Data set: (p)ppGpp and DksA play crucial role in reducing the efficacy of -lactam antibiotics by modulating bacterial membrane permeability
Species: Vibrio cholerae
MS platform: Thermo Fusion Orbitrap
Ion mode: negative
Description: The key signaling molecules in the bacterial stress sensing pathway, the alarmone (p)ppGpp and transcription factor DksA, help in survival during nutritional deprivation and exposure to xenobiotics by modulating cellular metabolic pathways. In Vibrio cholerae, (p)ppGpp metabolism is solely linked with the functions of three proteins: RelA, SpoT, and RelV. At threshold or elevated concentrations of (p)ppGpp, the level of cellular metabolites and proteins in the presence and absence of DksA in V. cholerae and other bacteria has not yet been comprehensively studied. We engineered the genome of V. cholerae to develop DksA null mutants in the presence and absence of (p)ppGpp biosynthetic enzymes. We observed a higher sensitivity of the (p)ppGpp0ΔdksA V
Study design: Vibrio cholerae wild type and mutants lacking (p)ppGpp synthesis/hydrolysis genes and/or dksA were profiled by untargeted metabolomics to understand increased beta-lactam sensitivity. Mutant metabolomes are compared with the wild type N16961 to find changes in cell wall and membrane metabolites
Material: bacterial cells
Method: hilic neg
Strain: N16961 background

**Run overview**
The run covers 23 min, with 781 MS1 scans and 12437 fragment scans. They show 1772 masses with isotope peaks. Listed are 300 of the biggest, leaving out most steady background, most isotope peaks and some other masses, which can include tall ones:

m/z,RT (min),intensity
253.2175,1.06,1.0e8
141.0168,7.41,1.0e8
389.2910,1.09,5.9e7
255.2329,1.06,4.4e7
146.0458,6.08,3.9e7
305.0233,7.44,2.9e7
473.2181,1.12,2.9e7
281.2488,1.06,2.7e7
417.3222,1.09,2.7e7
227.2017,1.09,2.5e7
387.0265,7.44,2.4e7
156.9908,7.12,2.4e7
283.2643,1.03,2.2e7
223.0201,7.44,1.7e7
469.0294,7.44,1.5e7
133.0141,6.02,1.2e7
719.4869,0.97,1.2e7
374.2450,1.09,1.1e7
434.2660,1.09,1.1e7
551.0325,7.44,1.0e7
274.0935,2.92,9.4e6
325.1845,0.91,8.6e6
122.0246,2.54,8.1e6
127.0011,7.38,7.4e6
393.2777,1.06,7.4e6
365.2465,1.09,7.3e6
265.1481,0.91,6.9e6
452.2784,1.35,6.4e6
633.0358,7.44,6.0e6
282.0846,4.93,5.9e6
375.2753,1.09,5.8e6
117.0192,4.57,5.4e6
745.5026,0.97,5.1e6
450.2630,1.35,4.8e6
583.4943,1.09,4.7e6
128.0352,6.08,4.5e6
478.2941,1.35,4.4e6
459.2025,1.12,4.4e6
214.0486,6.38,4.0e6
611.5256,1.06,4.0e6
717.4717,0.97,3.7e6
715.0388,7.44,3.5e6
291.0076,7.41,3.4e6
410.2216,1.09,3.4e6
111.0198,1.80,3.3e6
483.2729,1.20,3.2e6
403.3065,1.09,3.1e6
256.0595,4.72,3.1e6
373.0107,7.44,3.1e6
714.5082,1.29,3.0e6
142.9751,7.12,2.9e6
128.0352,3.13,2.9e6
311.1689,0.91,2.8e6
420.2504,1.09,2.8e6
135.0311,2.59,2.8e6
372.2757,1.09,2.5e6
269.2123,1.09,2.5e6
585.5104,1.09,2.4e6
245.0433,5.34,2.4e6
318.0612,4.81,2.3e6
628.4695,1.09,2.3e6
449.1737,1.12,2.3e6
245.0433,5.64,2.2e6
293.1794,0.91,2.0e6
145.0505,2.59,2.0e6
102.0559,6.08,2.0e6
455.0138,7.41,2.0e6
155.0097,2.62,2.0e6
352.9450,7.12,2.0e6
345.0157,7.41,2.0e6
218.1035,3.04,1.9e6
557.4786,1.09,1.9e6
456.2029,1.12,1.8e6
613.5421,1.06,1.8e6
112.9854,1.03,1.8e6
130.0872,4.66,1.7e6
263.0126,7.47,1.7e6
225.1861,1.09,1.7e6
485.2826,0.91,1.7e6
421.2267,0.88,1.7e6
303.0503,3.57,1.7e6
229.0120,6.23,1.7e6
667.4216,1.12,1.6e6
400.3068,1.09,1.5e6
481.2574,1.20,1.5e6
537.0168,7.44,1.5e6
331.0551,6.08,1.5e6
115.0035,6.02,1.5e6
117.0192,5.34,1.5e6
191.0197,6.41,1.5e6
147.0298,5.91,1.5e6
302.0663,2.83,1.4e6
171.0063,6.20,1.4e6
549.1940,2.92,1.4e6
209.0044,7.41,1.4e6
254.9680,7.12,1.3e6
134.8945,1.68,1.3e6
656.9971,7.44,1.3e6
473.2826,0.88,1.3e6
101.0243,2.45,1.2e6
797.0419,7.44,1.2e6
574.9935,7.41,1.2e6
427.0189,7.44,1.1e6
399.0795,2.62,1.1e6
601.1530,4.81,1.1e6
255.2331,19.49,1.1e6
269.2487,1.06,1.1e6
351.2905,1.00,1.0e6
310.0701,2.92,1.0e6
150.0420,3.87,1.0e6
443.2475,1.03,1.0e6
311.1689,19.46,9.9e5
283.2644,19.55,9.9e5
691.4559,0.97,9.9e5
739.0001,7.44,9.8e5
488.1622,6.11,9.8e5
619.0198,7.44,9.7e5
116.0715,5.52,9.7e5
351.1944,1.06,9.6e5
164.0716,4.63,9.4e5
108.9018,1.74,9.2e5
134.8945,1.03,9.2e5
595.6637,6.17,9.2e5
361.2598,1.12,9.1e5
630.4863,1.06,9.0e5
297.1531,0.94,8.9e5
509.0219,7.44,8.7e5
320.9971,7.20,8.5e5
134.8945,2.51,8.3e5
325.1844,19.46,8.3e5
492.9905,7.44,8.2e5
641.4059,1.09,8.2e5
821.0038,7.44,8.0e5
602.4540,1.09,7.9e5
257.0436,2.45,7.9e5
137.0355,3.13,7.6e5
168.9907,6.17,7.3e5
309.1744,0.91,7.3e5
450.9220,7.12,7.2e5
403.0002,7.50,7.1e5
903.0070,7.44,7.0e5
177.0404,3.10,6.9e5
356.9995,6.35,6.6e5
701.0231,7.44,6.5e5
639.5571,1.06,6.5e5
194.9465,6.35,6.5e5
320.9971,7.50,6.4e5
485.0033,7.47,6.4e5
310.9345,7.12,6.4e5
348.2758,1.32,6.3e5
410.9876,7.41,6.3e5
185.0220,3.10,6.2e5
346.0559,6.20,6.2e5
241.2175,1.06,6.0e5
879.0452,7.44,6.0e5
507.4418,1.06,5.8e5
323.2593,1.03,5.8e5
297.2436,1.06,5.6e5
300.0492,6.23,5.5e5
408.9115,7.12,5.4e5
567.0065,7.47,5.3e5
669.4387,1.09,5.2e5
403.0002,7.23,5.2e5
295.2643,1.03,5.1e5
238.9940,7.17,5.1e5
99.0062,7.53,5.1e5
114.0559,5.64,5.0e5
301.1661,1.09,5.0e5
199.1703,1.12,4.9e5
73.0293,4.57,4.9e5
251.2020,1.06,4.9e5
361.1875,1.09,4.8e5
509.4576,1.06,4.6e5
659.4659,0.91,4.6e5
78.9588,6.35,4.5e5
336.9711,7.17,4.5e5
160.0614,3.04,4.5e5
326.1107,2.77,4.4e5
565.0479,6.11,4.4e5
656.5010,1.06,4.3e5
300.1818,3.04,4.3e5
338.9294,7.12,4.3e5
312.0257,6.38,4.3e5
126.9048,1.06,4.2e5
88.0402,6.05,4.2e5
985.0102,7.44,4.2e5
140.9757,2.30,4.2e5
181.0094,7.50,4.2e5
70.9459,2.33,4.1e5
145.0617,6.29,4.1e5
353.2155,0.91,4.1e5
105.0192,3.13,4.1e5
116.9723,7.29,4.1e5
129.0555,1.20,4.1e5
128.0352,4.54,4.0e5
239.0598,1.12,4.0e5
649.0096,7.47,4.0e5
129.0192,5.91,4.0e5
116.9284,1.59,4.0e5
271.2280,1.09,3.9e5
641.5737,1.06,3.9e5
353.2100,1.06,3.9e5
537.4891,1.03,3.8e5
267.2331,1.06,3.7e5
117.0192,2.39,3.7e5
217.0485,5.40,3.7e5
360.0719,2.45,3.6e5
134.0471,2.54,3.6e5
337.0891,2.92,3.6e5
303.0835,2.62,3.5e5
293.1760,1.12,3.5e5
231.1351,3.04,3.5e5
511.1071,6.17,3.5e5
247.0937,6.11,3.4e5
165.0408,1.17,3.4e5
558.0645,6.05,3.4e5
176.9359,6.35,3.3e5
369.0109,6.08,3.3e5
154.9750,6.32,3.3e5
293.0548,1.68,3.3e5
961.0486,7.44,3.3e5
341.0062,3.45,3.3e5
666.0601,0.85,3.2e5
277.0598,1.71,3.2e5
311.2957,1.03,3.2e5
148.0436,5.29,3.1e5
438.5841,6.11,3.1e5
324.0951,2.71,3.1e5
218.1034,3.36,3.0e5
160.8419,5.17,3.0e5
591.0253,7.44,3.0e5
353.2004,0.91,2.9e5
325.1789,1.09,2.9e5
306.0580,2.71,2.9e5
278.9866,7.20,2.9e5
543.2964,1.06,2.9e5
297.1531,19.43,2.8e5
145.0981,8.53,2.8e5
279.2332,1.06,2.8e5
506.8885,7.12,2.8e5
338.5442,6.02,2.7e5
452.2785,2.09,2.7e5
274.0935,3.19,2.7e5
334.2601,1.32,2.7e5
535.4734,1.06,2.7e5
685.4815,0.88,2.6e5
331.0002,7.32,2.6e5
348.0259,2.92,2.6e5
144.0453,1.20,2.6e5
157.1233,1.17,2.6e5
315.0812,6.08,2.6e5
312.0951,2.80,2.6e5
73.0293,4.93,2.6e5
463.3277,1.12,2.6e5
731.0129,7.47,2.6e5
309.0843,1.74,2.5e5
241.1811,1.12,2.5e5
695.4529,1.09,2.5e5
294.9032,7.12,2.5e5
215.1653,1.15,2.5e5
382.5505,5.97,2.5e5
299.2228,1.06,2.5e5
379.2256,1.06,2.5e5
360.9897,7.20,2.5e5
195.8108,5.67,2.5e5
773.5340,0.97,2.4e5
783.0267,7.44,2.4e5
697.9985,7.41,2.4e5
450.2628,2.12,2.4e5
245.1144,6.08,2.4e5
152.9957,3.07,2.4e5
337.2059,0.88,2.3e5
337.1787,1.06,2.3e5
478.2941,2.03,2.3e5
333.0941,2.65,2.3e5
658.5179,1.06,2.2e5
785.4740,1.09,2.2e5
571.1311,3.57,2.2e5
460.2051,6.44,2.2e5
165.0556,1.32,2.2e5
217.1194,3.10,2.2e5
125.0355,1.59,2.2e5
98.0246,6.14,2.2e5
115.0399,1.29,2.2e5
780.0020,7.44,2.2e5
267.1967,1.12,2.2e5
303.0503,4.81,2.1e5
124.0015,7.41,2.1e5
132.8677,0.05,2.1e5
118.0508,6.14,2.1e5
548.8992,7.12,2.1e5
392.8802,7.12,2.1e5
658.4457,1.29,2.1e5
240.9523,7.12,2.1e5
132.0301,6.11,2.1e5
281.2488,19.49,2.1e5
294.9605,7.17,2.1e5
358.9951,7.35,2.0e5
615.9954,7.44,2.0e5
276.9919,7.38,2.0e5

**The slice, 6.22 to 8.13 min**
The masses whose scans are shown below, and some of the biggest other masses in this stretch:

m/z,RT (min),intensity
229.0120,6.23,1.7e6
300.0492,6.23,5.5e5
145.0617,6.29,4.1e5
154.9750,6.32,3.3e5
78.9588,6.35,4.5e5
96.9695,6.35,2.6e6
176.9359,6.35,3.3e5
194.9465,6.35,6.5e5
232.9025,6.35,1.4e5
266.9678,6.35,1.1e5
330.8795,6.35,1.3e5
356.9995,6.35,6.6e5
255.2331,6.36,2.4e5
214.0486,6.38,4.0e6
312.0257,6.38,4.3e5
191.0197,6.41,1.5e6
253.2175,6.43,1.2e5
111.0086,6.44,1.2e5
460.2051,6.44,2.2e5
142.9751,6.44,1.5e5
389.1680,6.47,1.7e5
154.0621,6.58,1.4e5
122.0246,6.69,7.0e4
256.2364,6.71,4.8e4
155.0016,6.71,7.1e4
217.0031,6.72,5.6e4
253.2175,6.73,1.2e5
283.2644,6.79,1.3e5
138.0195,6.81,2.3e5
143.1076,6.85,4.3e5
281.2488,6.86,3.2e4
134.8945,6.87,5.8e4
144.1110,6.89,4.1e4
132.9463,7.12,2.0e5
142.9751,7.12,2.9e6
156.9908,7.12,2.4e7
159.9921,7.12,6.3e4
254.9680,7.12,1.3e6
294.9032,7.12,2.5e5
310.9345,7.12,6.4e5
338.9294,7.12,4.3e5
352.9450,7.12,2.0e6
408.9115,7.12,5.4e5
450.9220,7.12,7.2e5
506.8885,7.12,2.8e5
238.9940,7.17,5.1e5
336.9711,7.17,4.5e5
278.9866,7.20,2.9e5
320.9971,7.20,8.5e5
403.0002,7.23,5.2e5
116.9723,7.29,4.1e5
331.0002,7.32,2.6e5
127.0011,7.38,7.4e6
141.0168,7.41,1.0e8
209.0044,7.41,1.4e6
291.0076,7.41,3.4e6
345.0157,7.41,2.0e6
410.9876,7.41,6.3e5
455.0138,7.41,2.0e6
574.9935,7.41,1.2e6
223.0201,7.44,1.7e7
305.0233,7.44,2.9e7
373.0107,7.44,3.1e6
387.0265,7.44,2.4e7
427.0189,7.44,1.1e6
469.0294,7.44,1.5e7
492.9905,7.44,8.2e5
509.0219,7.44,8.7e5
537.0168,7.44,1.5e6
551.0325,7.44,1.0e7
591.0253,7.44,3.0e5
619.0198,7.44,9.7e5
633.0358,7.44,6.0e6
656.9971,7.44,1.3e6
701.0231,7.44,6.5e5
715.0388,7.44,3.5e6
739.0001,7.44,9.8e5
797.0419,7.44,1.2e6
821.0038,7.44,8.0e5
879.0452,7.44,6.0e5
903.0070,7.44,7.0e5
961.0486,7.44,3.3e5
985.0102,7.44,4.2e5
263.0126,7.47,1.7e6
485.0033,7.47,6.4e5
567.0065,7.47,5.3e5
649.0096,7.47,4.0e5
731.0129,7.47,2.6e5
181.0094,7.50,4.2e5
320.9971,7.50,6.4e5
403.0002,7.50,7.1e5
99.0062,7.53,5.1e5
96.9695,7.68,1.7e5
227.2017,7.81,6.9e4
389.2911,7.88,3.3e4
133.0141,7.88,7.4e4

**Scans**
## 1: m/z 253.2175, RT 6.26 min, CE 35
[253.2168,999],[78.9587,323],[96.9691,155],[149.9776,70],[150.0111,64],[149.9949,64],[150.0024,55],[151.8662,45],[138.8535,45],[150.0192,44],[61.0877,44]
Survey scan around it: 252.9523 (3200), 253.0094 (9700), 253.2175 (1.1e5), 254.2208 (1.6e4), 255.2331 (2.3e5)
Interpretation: Tentative composition C16H29O2-.

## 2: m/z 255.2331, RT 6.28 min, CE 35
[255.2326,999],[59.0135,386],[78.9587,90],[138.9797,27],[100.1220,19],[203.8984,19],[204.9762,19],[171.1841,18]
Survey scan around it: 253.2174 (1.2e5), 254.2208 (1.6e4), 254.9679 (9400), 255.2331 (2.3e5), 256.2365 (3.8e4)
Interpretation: Tentative composition C16H31O2-. Estimated probability 0.64.
Annotated peaks: 59.0135 = C2H3O2-; 255.2326 = C16H31O2- precursor

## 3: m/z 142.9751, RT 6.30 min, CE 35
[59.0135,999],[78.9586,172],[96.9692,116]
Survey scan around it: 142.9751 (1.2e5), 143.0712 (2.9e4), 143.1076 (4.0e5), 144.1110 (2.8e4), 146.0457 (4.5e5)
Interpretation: Unknown. The spectrum may be mixed.

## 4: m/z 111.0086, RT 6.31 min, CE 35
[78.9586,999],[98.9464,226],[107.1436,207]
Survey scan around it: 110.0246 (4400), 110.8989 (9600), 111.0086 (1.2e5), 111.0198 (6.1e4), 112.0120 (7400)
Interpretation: Ion formula C5H3O3-; adduct and structure open. This scan alone may not settle the call. Much of the strong signal is not assigned to this ion.

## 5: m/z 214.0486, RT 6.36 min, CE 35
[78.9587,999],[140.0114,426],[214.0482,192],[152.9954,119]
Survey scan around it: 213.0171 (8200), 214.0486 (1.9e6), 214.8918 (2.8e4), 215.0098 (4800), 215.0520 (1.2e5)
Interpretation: Ion formula C5H13NO6P-; adduct and structure open. Estimated probability 1.00. Likely class: Glycerophospholipids.
Annotated peaks: 78.9587 = O3P-; 140.0114 = C2H7NO4P-; 152.9954 = C3H6O5P-; 214.0482 = C5H13NO6P- precursor

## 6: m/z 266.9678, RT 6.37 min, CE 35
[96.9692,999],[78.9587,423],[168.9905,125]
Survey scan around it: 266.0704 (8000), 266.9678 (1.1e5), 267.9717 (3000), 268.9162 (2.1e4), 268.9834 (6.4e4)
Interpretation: Ion C3H9O10P2-, likely [M-H]- of C3H10O10P2; structure open. Estimated probability 0.90.
Possible structures for C3H10O10P2 [M-H]- (probability): (1,2-dihydroxy-3-phosphonooxypropyl) dihydrogen phosphate, O=P(O)(O)OCC(O)C(O)OP(=O)(O)O, p=0.24; O=P(O)(O)OCC(O)(O)COP(=O)(O)O (in silico), p=0.07; none of these, p=0.69
Annotated peaks: 78.9587 = O3P-; 96.9692 = H2O4P-; 168.9905 = C3H6O6P-

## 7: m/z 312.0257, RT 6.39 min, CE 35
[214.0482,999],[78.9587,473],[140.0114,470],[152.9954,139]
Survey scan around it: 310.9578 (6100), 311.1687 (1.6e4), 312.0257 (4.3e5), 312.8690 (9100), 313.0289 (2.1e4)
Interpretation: The ion is best explained as C5H16NO10P2-.
Annotated peaks: 78.9587 = O3P-; 140.0114 = C2H7NO4P-; 152.9954 = C3H6O5P-; 214.0482 = C5H13NO6P-

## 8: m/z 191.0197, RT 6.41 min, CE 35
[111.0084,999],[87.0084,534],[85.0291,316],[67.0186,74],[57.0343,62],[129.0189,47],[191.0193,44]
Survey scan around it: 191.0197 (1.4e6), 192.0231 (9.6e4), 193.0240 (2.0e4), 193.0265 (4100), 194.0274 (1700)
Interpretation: Neutral formula C6H8O7 ([M-H]-); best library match Citric acid, SMILES OC(=O)C(O)(CC(=O)O)CC(=O)O. (Organic acids and derivatives > Carboxylic acids and derivatives).
Annotated peaks: 57.0343 = C3H5O-; 67.0186 = C4H3O-; 85.0291 = C4H5O2-; 87.0084 = C3H3O3-; 111.0084 = C5H3O3-; 129.0189 = C5H5O4-; 191.0193 = C6H7O7- precursor

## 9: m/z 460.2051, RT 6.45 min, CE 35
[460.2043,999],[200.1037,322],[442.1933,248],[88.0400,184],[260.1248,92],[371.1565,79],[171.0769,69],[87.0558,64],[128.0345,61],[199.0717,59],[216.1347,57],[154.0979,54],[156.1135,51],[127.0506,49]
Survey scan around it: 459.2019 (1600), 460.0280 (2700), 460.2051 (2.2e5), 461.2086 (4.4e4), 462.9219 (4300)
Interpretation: Ion C18H30N5O9-, likely [M-H]- of C18H31N5O9; structure open. Estimated probability 0.98. Likely class: Carboxylic acids and derivatives.
Possible structures for C18H31N5O9 [M-H]- (probability): Ala-gamma-Glu-meso-Dap-Ala, CC(N)C(=O)NC(CCC(=O)NC(CCCC(N)C(=O)O)C(=O)NC(C)C(=O)O)C(=O)O, p=0.34; none of these, p=0.66
Annotated peaks: 87.0558 = C3H7N2O-; 88.0400 = C3H6NO2-; 127.0506 = C5H7N2O2-; 128.0345 = C5H6NO3-; 154.0979 = C7H12N3O-; 156.1135 = C7H14N3O-; 171.0769 = C7H11N2O3-; 199.0717 = C8H11N2O4-; 200.1037 = C8H14N3O3-; 216.1347 = C9H18N3O3-; 260.1248 = C10H18N3O5-; 371.1565 = C15H23N4O7-; 442.1933 = C18H28N5O8-; 460.2043 = C18H30N5O9- precursor

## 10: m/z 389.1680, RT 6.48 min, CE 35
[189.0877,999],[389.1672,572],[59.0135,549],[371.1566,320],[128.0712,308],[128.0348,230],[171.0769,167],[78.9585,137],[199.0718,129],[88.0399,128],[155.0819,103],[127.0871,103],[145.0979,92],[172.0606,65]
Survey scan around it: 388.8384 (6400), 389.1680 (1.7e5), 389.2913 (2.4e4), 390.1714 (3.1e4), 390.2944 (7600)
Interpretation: Ion C15H25N4O8-, likely [M-H]- of C15H26N4O8; structure open. Estimated probability 0.99.
Possible structures for C15H26N4O8 [M-H]- (probability): alanyl-gamma-glutamyl-meso-diaminopimelic acid, CC(N)C(=O)NC(CCC(=O)NC(CCCC(N)C(=O)O)C(=O)O)C(=O)O, p=0.45; CC(N)C(=O)NC(CCC(=O)O)C(=O)NC(CCCC(N)C(=O)O)C(=O)O, p=0.17; none of these, p=0.38
Annotated peaks: 59.0135 = C2H3O2-; 88.0399 = C3H6NO2-; 127.0871 = C6H11N2O-; 128.0348 = C5H6NO3-; 128.0712 = C6H10NO2-; 145.0979 = C6H13N2O2-; 155.0819 = C7H11N2O2-; 171.0769 = C7H11N2O3-; 172.0606 = C7H10NO4-; 189.0877 = C7H13N2O4-; 199.0718 = C8H11N2O4-; 371.1566 = C15H23N4O7-; 389.1672 = C15H25N4O8- precursor

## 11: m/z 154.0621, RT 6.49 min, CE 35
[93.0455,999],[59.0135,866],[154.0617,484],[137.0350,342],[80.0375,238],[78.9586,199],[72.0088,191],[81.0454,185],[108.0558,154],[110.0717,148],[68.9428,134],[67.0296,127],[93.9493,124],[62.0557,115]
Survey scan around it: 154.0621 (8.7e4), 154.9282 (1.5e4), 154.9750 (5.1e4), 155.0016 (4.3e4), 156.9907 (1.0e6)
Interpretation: C6H9N3O2, [M-H]-: histidine or an isomer (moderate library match). NC(Cc1cnc[nH]1)C(=O)O. Compound class: Organic acids and derivatives / Carboxylic acids and derivatives.
Annotated peaks: 67.0296 = C3H3N2-; 72.0088 = C2H2NO2-; 80.0375 = C4H4N2-•; 81.0454 = C4H5N2-; 93.0455 = C5H5N2-; 108.0558 = C5H6N3-; 110.0717 = C5H8N3-; 137.0350 = C6H5N2O2-; 154.0617 = C6H8N3O2- precursor

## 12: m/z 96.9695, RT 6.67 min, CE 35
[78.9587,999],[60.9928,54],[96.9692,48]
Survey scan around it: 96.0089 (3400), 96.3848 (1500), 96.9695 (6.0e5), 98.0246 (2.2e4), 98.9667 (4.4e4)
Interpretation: Ion formula H2O4P-; adduct and structure open. May be an in-source fragment. Estimated probability 0.95.
Annotated peaks: 78.9587 = O3P-; 96.9692 = H2O4P- precursor

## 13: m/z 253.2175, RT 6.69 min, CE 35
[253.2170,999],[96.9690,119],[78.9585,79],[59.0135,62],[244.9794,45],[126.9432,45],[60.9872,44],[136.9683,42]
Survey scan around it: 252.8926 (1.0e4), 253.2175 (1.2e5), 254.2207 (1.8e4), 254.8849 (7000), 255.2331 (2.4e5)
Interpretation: Tentative composition C16H29O2-.

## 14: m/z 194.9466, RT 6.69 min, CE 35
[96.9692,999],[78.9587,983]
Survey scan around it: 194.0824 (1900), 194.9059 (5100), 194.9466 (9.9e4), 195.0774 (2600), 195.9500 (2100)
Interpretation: Probably not a sample metabolite as such: salt cluster ion, C2H5O6PK-. Estimated probability 0.93.

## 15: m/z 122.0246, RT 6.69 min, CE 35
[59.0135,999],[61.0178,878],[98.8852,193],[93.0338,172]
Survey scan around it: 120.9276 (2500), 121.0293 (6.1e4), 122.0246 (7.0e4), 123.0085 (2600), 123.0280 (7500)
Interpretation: Tentative composition C6H4NO2-.

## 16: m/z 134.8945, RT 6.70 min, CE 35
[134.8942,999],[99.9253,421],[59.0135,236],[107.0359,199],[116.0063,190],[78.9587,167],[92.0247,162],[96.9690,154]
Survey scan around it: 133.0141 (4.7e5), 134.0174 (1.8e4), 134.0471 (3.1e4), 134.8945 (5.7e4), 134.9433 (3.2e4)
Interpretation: Likely inorganic or metal-containing ion. This scan alone may not settle the call. Estimated probability 0.78. The spectrum may be mixed.

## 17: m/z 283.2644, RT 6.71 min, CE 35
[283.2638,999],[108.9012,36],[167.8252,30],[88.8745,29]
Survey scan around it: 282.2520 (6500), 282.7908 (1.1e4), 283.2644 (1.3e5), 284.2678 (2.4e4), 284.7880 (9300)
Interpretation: Tentative composition C18H35O2-.

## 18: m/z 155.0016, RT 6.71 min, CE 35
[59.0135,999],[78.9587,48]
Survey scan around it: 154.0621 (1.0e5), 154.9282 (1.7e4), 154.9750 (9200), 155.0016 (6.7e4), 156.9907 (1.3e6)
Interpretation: Tentative composition C3H7O5S-. The call may need more than this one scan. Estimated probability 0.84.
Possible structures for C3H8O5S [M-H]- (probability): LLQ, O=S(=O)(O)CC(O)CO, p=0.45; 2,2-dihydroxypropane-1-sulfonic acid, CC(O)(O)CS(=O)(=O)O, p=0.03; none of these, p=0.52
Annotated peaks: 59.0135 = C2H3O2-

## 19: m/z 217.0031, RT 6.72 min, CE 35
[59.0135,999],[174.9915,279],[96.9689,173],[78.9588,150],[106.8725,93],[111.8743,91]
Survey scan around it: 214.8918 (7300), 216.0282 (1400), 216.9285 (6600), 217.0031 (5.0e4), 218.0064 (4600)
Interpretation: Likely inorganic or metal-containing ion. This scan alone may not settle the call. Estimated probability 0.78.

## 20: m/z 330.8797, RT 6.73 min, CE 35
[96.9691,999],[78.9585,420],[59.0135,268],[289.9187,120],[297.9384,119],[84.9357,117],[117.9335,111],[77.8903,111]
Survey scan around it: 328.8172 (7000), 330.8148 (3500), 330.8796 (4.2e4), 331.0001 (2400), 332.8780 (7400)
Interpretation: Likely inorganic or metal-containing ion. Estimated probability 0.80.

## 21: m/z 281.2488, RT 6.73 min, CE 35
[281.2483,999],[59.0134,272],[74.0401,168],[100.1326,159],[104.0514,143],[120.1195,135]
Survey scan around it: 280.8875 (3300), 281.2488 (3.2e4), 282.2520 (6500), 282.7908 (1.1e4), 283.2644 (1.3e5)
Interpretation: Tentative composition C18H33O2-.

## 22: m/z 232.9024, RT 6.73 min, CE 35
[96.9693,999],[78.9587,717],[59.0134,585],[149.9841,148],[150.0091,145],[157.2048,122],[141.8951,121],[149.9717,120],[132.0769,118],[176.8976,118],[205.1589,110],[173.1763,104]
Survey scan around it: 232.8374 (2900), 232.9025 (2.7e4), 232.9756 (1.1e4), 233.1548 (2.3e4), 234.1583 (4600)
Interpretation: Unassigned. The spectrum may be mixed.

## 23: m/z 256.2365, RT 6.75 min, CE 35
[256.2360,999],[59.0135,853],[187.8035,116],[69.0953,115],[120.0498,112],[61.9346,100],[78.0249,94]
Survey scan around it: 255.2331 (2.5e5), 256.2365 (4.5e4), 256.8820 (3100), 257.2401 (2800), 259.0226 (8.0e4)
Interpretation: Ion C16H31O2-, likely [M-H]- of C16H32O2; structure open. Estimated probability 0.88. Likely class: Fatty Acyls. The selected precursor is its M+1 isotope peak.

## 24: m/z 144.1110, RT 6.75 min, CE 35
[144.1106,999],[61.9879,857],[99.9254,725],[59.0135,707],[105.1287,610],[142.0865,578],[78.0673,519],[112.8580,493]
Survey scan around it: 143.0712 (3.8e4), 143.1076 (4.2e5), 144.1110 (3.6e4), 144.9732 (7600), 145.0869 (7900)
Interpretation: Tentative composition C8H15O2-. The selected precursor is its M+1 isotope peak.

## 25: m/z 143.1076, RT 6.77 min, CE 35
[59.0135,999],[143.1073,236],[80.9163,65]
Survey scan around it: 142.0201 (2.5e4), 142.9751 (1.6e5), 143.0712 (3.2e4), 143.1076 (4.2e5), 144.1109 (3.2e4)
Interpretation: Ion C8H15O2-, likely [M-H]- of C8H16O2; structure open. Estimated probability 0.84.
Possible structures for C8H16O2 [M-H]- (probability): octanoate, CCCCCCCC(=O)O, p=0.09; Hexyl acetate, CCCCCCOC(C)=O, p=0.06; 3,3-dimethylhexanoic acid, CCCC(C)(C)CC(=O)O, p=0.03; oct-4-ene-1,2-diol, CCCC=CCC(O)CO, p=0.03; 3,5-dimethylhexanoic acid, CC(C)CC(C)CC(=O)O, p=0.03; none of these, p=0.76
Annotated peaks: 59.0135 = C2H3O2-; 143.1073 = C8H15O2- precursor

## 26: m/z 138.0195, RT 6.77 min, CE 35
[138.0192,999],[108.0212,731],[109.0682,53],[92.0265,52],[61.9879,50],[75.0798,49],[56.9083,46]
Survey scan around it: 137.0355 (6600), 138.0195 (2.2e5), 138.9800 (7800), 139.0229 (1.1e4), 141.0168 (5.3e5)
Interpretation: Ion C6H4NO3-, likely [M-H]- of C6H5NO3; structure open.

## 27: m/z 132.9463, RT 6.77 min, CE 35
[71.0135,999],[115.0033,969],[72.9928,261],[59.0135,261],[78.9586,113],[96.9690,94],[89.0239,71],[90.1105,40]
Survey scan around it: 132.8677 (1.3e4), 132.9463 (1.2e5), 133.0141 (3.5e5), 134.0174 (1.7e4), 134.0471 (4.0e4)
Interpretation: Not annotated. The spectrum may be mixed.

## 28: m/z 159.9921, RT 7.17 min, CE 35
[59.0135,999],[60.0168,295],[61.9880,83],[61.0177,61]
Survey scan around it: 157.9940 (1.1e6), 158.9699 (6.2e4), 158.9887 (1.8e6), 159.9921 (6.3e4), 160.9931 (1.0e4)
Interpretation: Unknown.

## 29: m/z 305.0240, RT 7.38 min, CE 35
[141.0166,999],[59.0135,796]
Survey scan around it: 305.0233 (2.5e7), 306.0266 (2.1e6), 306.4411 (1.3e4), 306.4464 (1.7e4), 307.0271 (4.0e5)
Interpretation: Probably not a sample metabolite as such: salt cluster ion, C8H12O8Na3-. Estimated probability 0.97.

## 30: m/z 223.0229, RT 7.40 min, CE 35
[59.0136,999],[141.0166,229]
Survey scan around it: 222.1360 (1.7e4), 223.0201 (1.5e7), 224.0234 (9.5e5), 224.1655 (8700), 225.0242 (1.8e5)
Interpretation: Probably not a sample metabolite as such: salt cluster ion, C6H9O6Na2-. Estimated probability 0.97.

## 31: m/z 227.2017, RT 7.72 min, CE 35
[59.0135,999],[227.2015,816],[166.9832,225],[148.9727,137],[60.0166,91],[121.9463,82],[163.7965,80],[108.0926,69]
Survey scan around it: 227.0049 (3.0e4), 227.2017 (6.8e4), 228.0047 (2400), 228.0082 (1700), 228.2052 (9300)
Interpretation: Ion C14H27O2-, likely [M-H]- of C14H28O2; structure open. Estimated probability 0.93. Likely class: Fatty Acyls.
Possible structures for C14H28O2 [M-H]- (probability): Dodecyl acetate, CCCCCCCCCCCCOC(C)=O, p=0.11; Myristic acid, CCCCCCCCCCCCCC(=O)O, p=0.10; none of these, p=0.79
Annotated peaks: 59.0135 = C2H3O2-; 227.2015 = C14H27O2- precursor

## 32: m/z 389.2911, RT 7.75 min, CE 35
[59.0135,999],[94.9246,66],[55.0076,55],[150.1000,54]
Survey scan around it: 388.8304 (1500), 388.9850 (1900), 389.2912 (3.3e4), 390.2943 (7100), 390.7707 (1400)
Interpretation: Ion formula C21H41O6-; adduct and structure open. Estimated probability 0.98.
Annotated peaks: 59.0135 = C2H3O2-

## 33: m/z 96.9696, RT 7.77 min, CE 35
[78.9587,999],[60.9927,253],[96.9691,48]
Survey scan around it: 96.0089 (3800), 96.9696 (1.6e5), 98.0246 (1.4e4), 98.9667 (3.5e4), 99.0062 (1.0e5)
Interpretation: Ion formula H2O4P-; adduct and structure open. May be an in-source fragment. Estimated probability 0.96.
Annotated peaks: 78.9587 = O3P-; 96.9691 = H2O4P- precursor

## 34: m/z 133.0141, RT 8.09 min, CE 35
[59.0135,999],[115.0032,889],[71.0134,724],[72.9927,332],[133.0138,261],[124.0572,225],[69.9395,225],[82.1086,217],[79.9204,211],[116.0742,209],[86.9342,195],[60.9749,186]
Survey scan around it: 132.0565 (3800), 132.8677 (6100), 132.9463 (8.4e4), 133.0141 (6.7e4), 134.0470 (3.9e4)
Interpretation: Ion formula C4H5O5-; adduct and structure open. Estimated probability 1.00.
Annotated peaks: 59.0135 = C2H3O2-; 71.0134 = C3H3O2-; 72.9927 = C2HO3-; 115.0032 = C4H3O4-; 133.0138 = C4H5O5- precursor

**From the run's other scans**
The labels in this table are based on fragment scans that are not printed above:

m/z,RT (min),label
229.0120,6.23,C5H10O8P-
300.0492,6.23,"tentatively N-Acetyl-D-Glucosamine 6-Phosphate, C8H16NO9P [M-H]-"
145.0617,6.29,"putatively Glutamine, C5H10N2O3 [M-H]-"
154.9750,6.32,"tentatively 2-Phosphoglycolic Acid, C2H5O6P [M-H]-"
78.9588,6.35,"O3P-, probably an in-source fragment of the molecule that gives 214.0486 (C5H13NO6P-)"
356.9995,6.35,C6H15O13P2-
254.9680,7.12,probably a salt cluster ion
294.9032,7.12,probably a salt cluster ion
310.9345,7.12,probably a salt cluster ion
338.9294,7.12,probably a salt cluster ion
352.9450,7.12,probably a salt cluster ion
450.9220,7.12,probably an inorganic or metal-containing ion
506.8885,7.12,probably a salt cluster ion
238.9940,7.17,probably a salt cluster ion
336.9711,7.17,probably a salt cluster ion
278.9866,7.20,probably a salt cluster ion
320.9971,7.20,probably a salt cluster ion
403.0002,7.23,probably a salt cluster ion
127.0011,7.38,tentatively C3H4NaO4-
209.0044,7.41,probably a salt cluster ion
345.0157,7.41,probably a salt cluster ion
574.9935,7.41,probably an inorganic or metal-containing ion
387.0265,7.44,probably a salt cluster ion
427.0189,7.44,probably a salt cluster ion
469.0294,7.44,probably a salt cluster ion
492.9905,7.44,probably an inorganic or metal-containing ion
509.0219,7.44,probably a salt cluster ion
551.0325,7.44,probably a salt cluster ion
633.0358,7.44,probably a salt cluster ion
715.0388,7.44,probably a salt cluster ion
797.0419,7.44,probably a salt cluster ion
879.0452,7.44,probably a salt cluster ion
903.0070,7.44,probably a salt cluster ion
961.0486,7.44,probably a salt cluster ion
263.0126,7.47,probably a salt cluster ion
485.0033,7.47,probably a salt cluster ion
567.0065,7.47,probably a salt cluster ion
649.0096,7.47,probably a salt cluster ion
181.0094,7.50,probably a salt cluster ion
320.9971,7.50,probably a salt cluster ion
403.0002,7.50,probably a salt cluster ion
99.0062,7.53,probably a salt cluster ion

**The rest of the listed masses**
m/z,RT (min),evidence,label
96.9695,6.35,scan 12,probably H2O4P-
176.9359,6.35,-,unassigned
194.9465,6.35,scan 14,probably a salt cluster ion
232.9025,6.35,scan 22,unassigned
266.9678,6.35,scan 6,probably C3H10O10P2 [M-H]-
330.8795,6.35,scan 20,probably an inorganic or metal-containing ion
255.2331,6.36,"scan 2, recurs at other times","tentatively C16H31O2- (perhaps background, or a peak's tail)"
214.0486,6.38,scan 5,C5H13NO6P-
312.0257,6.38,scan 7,C5H16NO10P2-
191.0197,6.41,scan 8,"putatively Citric acid, C6H8O7 [M-H]-"
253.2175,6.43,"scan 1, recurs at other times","tentatively C16H29O2- (perhaps background, or a peak's tail)"
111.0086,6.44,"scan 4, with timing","C5H3O3-, probably an in-source fragment of the molecule that gives 191.0197 (putatively Citric acid)"
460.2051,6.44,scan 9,probably C18H31N5O9 [M-H]-
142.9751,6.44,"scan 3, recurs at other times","unassigned (perhaps background, or a peak's tail)"
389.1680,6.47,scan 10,probably C15H26N4O8 [M-H]-
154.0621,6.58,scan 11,"tentatively histidine or an isomer, C6H9N3O2 [M-H]-"
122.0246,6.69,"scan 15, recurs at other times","tentatively C6H4NO2- (perhaps background, or a peak's tail)"
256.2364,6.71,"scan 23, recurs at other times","perhaps an isotope peak of C16H31O2- (perhaps background, or a peak's tail)"
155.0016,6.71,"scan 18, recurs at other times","tentatively C3H7O5S- (perhaps background, or a peak's tail)"
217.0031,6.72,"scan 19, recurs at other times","probably an inorganic or metal-containing ion (perhaps background, or a peak's tail)"
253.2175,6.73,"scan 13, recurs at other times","tentatively C16H29O2- (perhaps background, or a peak's tail)"
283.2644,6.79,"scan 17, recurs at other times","tentatively C18H35O2- (perhaps background, or a peak's tail)"
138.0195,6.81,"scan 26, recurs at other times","probably C6H5NO3 [M-H]- (perhaps background, or a peak's tail)"
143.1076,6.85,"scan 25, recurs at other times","probably C8H16O2 [M-H]- (perhaps background, or a peak's tail)"
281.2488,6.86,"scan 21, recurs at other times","tentatively C18H33O2- (perhaps background, or a peak's tail)"
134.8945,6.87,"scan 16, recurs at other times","probably an inorganic or metal-containing ion (perhaps background, or a peak's tail)"
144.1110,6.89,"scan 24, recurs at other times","perhaps an isotope peak of C8H15O2- (perhaps background, or a peak's tail)"
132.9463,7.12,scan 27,unassigned
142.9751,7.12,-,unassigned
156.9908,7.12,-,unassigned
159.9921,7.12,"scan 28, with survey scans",probably an isotope peak of 156.9908
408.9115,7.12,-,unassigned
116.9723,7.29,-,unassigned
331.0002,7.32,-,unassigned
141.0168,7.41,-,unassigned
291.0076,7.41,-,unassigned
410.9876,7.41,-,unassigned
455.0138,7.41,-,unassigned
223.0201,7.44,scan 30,probably a salt cluster ion
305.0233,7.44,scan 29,probably a salt cluster ion
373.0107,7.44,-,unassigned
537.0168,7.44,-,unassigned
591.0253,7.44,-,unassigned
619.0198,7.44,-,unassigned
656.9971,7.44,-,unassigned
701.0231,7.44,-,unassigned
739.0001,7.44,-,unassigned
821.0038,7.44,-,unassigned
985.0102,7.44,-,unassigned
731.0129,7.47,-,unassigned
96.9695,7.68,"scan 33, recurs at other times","probably H2O4P- (perhaps background, or a peak's tail)"
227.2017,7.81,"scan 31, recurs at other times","probably C14H28O2 [M-H]- (perhaps background, or a peak's tail)"
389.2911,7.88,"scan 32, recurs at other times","C21H41O6- (perhaps background, or a peak's tail)"
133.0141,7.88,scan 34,C4H5O5-

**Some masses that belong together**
- At 6.41 min, 2 masses probably come from one molecule, putatively Citric acid (C6H8O7): 191.0197 [M-H]- and 111.0086 fragment.